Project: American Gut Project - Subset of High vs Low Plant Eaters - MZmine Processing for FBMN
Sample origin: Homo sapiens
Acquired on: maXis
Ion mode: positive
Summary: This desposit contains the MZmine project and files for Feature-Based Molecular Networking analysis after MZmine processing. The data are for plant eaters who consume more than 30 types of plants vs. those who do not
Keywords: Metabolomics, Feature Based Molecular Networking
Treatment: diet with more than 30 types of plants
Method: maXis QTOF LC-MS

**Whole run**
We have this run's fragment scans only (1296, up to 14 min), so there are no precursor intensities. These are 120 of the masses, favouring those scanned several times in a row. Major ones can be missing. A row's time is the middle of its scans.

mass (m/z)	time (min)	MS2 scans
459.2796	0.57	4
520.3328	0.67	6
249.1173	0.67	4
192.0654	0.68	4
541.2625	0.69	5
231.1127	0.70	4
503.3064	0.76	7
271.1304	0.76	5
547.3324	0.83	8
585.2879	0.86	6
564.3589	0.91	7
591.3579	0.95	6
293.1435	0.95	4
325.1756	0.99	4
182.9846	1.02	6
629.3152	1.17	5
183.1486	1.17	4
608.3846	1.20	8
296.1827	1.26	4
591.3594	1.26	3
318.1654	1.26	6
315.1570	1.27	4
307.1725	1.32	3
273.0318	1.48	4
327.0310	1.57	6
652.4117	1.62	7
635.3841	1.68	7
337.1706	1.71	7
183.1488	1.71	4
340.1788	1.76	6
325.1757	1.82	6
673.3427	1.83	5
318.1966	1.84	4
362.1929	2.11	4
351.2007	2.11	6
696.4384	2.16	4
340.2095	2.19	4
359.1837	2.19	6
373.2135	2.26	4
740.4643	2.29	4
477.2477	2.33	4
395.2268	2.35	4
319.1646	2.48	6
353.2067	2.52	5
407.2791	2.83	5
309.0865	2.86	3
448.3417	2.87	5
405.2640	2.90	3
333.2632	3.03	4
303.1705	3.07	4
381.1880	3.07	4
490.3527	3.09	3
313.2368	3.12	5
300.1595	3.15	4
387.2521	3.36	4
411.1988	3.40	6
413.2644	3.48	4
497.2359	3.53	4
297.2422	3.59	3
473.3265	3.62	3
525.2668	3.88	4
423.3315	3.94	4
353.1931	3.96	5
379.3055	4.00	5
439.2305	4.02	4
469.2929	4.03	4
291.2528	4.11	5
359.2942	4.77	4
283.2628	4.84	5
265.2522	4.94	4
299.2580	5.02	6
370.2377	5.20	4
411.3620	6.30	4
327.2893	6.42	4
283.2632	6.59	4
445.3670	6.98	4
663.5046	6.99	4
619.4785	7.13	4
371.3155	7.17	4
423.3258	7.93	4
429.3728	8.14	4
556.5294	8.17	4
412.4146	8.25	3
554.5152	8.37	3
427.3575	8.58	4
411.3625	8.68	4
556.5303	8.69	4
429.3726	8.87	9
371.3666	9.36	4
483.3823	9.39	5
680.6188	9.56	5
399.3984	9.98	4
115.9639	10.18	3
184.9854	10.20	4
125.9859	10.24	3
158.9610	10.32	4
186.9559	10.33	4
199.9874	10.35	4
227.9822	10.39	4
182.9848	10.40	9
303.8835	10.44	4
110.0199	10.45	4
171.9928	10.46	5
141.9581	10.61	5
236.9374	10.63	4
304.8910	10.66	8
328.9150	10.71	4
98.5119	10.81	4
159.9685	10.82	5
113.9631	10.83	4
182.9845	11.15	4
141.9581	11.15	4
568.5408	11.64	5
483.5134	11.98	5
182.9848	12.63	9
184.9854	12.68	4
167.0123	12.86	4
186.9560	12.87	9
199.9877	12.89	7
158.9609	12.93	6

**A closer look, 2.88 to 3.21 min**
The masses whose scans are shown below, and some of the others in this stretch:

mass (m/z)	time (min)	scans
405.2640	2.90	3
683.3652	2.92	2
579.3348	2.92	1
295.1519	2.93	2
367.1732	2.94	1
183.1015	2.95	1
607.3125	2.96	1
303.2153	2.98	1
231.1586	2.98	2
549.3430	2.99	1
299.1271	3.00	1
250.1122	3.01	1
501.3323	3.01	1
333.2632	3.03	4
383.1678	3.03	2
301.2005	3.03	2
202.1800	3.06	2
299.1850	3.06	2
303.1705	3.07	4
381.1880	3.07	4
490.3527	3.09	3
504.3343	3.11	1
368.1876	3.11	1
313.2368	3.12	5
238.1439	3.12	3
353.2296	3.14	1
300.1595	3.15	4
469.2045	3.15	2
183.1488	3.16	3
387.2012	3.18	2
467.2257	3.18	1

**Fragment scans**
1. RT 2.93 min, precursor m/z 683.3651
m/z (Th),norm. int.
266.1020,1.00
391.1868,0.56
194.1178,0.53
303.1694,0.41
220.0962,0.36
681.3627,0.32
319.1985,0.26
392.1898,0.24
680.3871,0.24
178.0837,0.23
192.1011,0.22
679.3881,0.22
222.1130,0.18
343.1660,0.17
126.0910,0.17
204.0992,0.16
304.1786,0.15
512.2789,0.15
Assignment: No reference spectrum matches. Formula: undetermined. Low-mass fragments fit 126.0910 C7H12NO+.

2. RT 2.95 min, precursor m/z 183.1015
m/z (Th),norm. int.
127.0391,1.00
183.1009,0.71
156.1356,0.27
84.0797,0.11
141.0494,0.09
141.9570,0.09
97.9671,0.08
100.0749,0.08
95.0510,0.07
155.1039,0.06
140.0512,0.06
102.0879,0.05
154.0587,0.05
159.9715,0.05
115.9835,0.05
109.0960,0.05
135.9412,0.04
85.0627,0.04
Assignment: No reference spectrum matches. Formula: undetermined. Mass differences fit C4H8 to 127.0391. Low-mass fragments fit 127.0391 C6H7O3+.

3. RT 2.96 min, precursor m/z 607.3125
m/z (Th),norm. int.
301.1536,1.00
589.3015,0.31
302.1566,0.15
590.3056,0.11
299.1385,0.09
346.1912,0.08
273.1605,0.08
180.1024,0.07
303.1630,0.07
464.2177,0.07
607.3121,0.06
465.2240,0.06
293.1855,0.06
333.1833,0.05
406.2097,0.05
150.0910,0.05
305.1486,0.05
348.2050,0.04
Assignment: C33H43N4O7+; most likely C33H42N4O7 as [M+H]+. No structure assigned. Estimated probability 0.97. Likely class: Tetrapyrroles and derivatives.
Peak formulas, by exact mass: 150.0910 C9H12NO+; 293.1855 C16H25N2O3+; 299.1385 C17H19N2O3+; 301.1536 C17H21N2O3+; 305.1486 C16H21N2O4+; 333.1833 C23H25O2+; 346.1912 C22H24N3O+; 348.2050 C22H26N3O+; 406.2097 C24H28N3O3+; 464.2177 C26H30N3O5+ (loss of C7H13NO2); 589.3015 C33H41N4O6+ (loss of H2O); 607.3121 precursor
Ranked candidates for C33H42N4O7 [M+H]+: C=CC1=C(C)C(Cc2[nH]c(Cc3[nH]c(C=C4NC(=O)C(C)C4CC)c(C)c3CC(O)C(=O)O)c(CCC(=O)O)c2C)NC1=O (0.07); CC=C1C(=O)NC(Cc2[nH]c(Cc3[nH]c(C=C4NC(=O)C(C)C4CC)c(C)c3CCC(=O)O)c(CCC(=O)O)c2C)C1=CO (0.06); CCC1=C(C)C(Cc2[nH]c(Cc3[nH]c(C=C4NC(=O)C(CO)C4CC)c(C)c3CCC(=O)O)c(CCC(=O)O)c2C)=NC1=O (0.03); none of these (0.84)

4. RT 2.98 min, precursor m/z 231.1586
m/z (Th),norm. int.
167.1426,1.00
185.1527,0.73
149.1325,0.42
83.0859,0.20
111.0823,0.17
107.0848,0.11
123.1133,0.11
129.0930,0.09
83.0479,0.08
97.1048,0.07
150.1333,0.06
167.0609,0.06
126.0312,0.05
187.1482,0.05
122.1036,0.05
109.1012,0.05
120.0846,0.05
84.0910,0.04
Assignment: C12H23O4+; most likely C12H22O4 as [M+H]+. No structure assigned. Estimated probability 0.92.
Peak formulas, by exact mass: 83.0479 C5H7O+ (loss of C7H16O3); 83.0859 C6H11+ (loss of C6H12O4); 107.0848 C8H11+; 109.1012 C8H13+ (loss of C4H10O4); 149.1325 C11H17+; 167.1426 C11H19O+ (loss of CH2O2 + H2O); 185.1527 C11H21O2+ (loss of CH2O2)
Ranked candidates for C12H22O4 [M+H]+: Dodecanedioic acid, O=C(O)CCCCCCCCCCC(=O)O (0.37); none of these (0.63)

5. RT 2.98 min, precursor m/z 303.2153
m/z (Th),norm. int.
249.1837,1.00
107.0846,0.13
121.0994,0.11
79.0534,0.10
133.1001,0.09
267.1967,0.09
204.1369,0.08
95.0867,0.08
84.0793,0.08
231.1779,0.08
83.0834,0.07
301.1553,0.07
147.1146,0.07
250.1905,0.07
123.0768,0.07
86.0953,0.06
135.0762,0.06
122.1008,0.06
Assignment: Tentative composition C16H31O5+. A better scan would help confirm this. Estimated probability 0.89.
Peak formulas, by exact mass: 79.0534 C6H7+; 107.0846 C8H11+; 133.1001 C10H13+; 249.1837 C16H25O2+ (loss of 3 H2O)

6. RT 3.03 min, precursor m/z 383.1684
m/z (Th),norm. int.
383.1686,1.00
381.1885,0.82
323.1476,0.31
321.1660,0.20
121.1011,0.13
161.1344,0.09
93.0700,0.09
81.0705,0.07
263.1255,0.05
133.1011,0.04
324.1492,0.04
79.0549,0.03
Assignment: C17H28NaO8+; most likely C17H28O8 as [M+Na]+. No structure assigned.

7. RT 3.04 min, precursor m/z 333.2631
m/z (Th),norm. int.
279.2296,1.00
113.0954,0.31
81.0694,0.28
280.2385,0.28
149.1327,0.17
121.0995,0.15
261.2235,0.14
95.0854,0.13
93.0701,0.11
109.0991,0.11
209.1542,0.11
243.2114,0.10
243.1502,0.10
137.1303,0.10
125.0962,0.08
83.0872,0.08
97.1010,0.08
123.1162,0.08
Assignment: Composition C18H37O5+; not identified further.

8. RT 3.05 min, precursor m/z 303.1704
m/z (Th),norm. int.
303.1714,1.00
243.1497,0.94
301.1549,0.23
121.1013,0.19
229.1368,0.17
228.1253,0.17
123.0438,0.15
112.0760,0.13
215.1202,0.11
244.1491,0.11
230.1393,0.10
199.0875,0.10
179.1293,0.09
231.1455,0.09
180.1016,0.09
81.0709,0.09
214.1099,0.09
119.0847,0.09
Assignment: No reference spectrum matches. Formula: undetermined. Mass differences fit C2H4O2 to 243.1497. Low-mass fragments fit 123.0438 C7H7O2+, 121.1013 C9H13+, 119.0847 C9H11+, 112.0760 C6H10NO+.

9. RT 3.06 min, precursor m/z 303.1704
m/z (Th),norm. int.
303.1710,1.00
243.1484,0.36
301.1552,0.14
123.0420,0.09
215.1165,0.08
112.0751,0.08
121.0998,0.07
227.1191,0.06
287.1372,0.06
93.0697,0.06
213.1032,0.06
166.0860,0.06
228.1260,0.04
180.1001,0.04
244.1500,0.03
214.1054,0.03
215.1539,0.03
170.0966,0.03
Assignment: Tentative composition C17H23N2O3+. Estimated probability 0.54.
Peak formulas, by exact mass: 93.0697 C7H9+; 112.0751 C6H10NO+ (loss of C11H13NO2); 166.0860 C9H12NO2+ (loss of C8H11NO); 170.0966 C12H12N+ (loss of C5H11NO3); 215.1165 C13H15N2O+ (loss of C4H8O2); 215.1539 C14H19N2+ (loss of C3H4O3); 228.1260 C14H16N2O+•; 243.1484 C15H19N2O+ (loss of C2H4O2); 287.1372 C16H19N2O3+ (loss of CH4); 303.1710 precursor

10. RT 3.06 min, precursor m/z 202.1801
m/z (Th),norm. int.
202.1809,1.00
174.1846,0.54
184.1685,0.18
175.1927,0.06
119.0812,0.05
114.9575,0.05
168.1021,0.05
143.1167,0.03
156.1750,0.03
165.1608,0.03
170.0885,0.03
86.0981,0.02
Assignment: C11H24NO2+; most likely C11H23NO2 as [M+H]+. No structure assigned. A better scan would help confirm this. Estimated probability 0.88.
Peak formulas, by exact mass: 156.1750 C10H22N+ (loss of CH2O2); 174.1846 C10H24NO+ (loss of CO); 184.1685 C11H22NO+ (loss of H2O); 202.1809 precursor

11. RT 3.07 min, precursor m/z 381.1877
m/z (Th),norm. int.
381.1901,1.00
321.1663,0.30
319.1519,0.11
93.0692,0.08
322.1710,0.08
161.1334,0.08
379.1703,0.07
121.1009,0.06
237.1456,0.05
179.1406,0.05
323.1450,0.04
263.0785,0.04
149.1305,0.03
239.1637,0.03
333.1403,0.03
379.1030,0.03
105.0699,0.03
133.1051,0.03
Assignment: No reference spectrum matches. Formula: undetermined. Mass differences fit C2H4O2 to 321.1663. Low-mass fragments fit 121.1009 C9H13+, 105.0699 C8H9+, 93.0692 C7H9+.

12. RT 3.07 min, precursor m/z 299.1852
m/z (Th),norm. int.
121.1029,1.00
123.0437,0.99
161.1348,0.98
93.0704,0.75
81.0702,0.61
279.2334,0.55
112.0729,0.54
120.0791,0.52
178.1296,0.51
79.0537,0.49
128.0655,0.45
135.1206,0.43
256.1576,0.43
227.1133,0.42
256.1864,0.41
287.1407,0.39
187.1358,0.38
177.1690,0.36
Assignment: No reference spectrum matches. Formula: undetermined. Low-mass fragments fit 123.0437 C7H7O2+, 81.0702 C6H9+, 79.0537 C6H7+.

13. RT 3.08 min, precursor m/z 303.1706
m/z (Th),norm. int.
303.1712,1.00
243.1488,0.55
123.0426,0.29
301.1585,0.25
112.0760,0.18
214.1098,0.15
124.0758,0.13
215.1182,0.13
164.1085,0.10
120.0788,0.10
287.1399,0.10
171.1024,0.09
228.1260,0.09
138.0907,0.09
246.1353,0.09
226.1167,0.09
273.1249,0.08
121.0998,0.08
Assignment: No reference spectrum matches. Formula: undetermined. Mass differences fit C2H4O2 to 243.1488. Low-mass fragments fit 138.0907 C8H12NO+, 124.0758 C7H10NO+, 112.0760 C6H10NO+.

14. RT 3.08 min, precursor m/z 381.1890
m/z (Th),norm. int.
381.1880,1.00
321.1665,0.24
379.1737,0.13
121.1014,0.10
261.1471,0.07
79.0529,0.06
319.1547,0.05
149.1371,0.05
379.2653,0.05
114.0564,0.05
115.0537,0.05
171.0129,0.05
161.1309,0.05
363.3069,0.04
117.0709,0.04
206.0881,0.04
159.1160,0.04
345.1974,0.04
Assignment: Composition C18H30NaO7+; not identified further. A better scan would help confirm this.

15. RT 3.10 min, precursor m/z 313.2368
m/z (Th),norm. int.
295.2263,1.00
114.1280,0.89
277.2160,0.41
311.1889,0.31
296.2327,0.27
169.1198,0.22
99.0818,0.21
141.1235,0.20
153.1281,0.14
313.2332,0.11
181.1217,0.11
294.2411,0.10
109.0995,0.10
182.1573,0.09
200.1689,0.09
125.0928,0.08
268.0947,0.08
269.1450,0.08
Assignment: C18H33O4+; most likely C18H32O4 as [M+H]+. No structure assigned.

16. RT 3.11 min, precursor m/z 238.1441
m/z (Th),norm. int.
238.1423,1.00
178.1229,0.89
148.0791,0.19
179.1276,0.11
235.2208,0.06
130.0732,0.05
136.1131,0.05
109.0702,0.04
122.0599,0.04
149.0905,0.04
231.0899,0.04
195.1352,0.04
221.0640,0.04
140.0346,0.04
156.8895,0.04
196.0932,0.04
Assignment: C13H20NO3+; most likely C13H19NO3 as [M+H]+. No structure assigned. A better scan would help confirm this. Estimated probability 0.83.
Peak formulas, by exact mass: 122.0599 C7H8NO+ (loss of C6H12O2); 140.0346 C6H6NO3+ (loss of C7H14); 178.1229 C11H16NO+ (loss of C2H4O2); 238.1423 precursor

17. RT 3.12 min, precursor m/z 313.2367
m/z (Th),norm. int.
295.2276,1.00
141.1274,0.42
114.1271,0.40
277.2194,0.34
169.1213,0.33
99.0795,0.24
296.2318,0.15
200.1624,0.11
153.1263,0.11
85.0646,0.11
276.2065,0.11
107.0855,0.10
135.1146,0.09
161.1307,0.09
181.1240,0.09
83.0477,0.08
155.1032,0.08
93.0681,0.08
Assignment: C18H33O4+; most likely C18H32O4 as [M+H]+. No structure assigned.

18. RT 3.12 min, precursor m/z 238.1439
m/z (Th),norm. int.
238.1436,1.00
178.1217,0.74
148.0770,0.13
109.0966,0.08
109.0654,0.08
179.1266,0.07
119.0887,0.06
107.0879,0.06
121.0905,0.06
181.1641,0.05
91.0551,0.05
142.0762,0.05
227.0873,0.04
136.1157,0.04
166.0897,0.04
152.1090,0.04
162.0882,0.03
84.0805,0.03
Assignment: C13H20NO3+; most likely C13H19NO3 as [M+H]+. No structure assigned. A better scan would help confirm this. Estimated probability 0.81.
Peak formulas, by exact mass: 84.0805 C5H10N+ (loss of C8H10O3); 109.0654 C7H9O+ (loss of C6H11NO2); 178.1217 C11H16NO+ (loss of C2H4O2); 238.1436 precursor

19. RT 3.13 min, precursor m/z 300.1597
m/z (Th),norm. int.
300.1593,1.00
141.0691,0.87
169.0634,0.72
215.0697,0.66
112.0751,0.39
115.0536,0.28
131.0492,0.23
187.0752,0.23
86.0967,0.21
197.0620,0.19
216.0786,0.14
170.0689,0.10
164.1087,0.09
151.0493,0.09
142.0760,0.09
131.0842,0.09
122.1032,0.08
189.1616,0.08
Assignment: Tentatively O=C(C=CC=CC=Cc1ccc(O)c(O)c1)N1CCCCC1 (C18H21NO3, [M+H]+). Estimated probability 0.51.
Peak formulas, by exact mass: 86.0967 C5H12N+; 112.0751 C6H10NO+ (loss of C12H12O2); 115.0536 C9H7+ (loss of C9H15NO3); 131.0492 C9H7O+ (loss of C9H15NO2); 131.0842 C10H11+ (loss of C8H11NO3); 141.0691 C11H9+ (loss of C7H13NO3); 169.0634 C12H9O+ (loss of C6H13NO2); 187.0752 C12H11O2+ (loss of C6H11NO); 215.0697 C13H11O3+ (loss of C5H11N); 300.1593 precursor
Ranked candidates for C18H21NO3 [M+H]+: O=C(C=CC=CC=Cc1ccc(O)c(O)c1)N1CCCCC1 (0.51); none of these (0.49)

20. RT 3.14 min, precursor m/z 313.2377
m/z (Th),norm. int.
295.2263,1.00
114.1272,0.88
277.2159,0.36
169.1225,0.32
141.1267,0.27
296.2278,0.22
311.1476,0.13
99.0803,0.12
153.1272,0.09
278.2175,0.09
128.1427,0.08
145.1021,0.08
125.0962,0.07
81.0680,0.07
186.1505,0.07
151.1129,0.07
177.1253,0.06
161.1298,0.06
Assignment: C18H33O4+; most likely C18H32O4 as [M+H]+. No structure assigned. Estimated probability 0.78.
Peak formulas, by exact mass: 99.0803 C6H11O+; 125.0962 C8H13O+ (loss of C10H20O3); 141.1267 C9H17O+ (loss of C9H16O3); 153.1272 C10H17O+ (loss of C8H16O3); 169.1225 C10H17O2+ (loss of C8H16O2); 277.2159 C18H29O2+ (loss of 2 H2O); 295.2263 C18H31O3+ (loss of H2O)

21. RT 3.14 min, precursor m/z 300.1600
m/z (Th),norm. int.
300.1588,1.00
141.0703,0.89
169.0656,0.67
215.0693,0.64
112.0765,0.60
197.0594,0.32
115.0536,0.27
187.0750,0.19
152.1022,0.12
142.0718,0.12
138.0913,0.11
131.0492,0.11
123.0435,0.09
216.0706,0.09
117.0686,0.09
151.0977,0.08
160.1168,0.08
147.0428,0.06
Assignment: Tentatively O=C(C=CC=CC=Cc1ccc(O)c(O)c1)N1CCCCC1 (C18H21NO3, [M+H]+). A better scan would help confirm this. Estimated probability 0.51.
Peak formulas, by exact mass: 115.0536 C9H7+ (loss of C9H15NO3); 117.0686 C9H9+ (loss of C9H13NO3); 123.0435 C7H7O2+ (loss of C11H15NO); 131.0492 C9H7O+ (loss of C9H15NO2); 138.0913 C8H12NO+ (loss of C10H10O2); 141.0703 C11H9+ (loss of C7H13NO3); 147.0428 C9H7O2+ (loss of C9H15NO); 187.0750 C12H11O2+ (loss of C6H11NO); 197.0594 C13H9O2+ (loss of C5H13NO); 215.0693 C13H11O3+ (loss of C5H11N); 300.1588 precursor
Ranked candidates for C18H21NO3 [M+H]+: O=C(C=CC=CC=Cc1ccc(O)c(O)c1)N1CCCCC1 (0.51); none of these (0.49)

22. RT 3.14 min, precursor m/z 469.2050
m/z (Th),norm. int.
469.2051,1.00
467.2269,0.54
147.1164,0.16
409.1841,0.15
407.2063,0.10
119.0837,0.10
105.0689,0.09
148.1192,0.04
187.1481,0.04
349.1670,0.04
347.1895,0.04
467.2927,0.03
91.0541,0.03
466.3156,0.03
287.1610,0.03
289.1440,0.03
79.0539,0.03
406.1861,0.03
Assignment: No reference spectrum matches. Formula: undetermined. Mass differences fit C2H4O2 to 409.1841. Low-mass fragments fit 147.1164 C11H15+, 105.0689 C8H9+, 91.0541 C7H7+, 79.0539 C6H7+.

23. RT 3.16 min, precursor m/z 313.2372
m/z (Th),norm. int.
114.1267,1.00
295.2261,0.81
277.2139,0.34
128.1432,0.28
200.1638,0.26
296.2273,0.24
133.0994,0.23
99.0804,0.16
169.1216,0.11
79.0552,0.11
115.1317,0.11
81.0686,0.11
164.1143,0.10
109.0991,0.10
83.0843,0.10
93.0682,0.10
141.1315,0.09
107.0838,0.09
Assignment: Composition C18H33O4+; not identified further. Some main peaks are unassigned, so the spectrum may be mixed.

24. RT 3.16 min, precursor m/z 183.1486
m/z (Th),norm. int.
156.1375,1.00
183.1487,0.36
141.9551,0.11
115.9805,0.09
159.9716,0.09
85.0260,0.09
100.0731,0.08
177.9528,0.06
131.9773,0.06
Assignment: C10H19N2O+; most likely C10H18N2O as [M+H]+. No structure assigned. A better scan would help confirm this. Estimated probability 0.85.
Peak formulas, by exact mass: 156.1375 C9H18NO+ (loss of HCN); 183.1487 precursor

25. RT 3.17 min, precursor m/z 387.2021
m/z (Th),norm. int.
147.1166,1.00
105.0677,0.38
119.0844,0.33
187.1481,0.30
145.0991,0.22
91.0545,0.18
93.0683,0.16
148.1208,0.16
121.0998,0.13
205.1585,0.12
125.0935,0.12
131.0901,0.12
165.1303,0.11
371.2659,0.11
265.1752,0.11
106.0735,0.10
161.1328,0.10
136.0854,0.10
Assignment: Tentative composition C19H31O8+. A better scan would help confirm this. Estimated probability 0.73.
Peak formulas, by exact mass: 91.0545 C7H7+; 119.0844 C9H11+; 121.0998 C9H13+; 147.1166 C11H15+; 161.1328 C12H17+; 187.1481 C14H19+; 205.1585 C14H21O+ (loss of C5H10O7)
Ranked candidates for C19H30O8 [M+H]+: Citroside A, CC(=O)C=C=C1C(C)(C)CC(O)CC1(C)OC1OC(CO)C(O)C(O)C1O (0.24); none of these (0.76)

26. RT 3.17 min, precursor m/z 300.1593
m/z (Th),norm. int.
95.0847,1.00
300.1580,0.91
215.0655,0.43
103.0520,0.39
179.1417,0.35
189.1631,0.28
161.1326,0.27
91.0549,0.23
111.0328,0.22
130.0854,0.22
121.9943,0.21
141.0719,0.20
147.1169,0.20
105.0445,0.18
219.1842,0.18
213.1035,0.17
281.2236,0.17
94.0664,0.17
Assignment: Tentative composition C18H22NO3+.

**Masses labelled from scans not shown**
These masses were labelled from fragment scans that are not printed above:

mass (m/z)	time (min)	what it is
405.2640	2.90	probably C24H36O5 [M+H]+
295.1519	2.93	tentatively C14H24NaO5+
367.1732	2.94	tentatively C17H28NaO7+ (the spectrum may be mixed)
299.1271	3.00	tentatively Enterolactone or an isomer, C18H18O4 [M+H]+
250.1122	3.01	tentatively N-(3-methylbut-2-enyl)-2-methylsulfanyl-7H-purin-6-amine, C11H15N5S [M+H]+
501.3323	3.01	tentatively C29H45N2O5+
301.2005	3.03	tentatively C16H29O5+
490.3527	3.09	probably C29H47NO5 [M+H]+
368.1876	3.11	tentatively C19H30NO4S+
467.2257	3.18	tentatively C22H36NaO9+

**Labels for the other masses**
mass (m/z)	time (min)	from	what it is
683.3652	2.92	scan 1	unknown
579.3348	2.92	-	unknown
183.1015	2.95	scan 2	unknown
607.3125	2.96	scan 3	probably C33H42N4O7 [M+H]+
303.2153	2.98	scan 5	tentatively C16H31O5+
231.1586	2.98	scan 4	probably C12H22O4 [M+H]+
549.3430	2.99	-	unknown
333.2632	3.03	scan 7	probably C18H37O5+
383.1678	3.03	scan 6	probably C17H28O8 [M+Na]+
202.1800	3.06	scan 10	probably C11H23NO2 [M+H]+
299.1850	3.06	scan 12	unknown
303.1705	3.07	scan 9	tentatively C17H23N2O3+
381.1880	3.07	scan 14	probably C18H30NaO7+
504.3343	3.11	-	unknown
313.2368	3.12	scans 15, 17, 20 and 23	probably C18H32O4 [M+H]+
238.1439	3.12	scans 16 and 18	probably C13H19NO3 [M+H]+
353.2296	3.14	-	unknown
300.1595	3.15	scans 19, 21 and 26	tentatively O=C(C=CC=CC=Cc1ccc(O)c(O)c1)N1CCCCC1, C18H21NO3 [M+H]+
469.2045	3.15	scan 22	unknown
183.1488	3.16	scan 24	probably C10H18N2O [M+H]+
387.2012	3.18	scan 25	tentatively C19H31O8+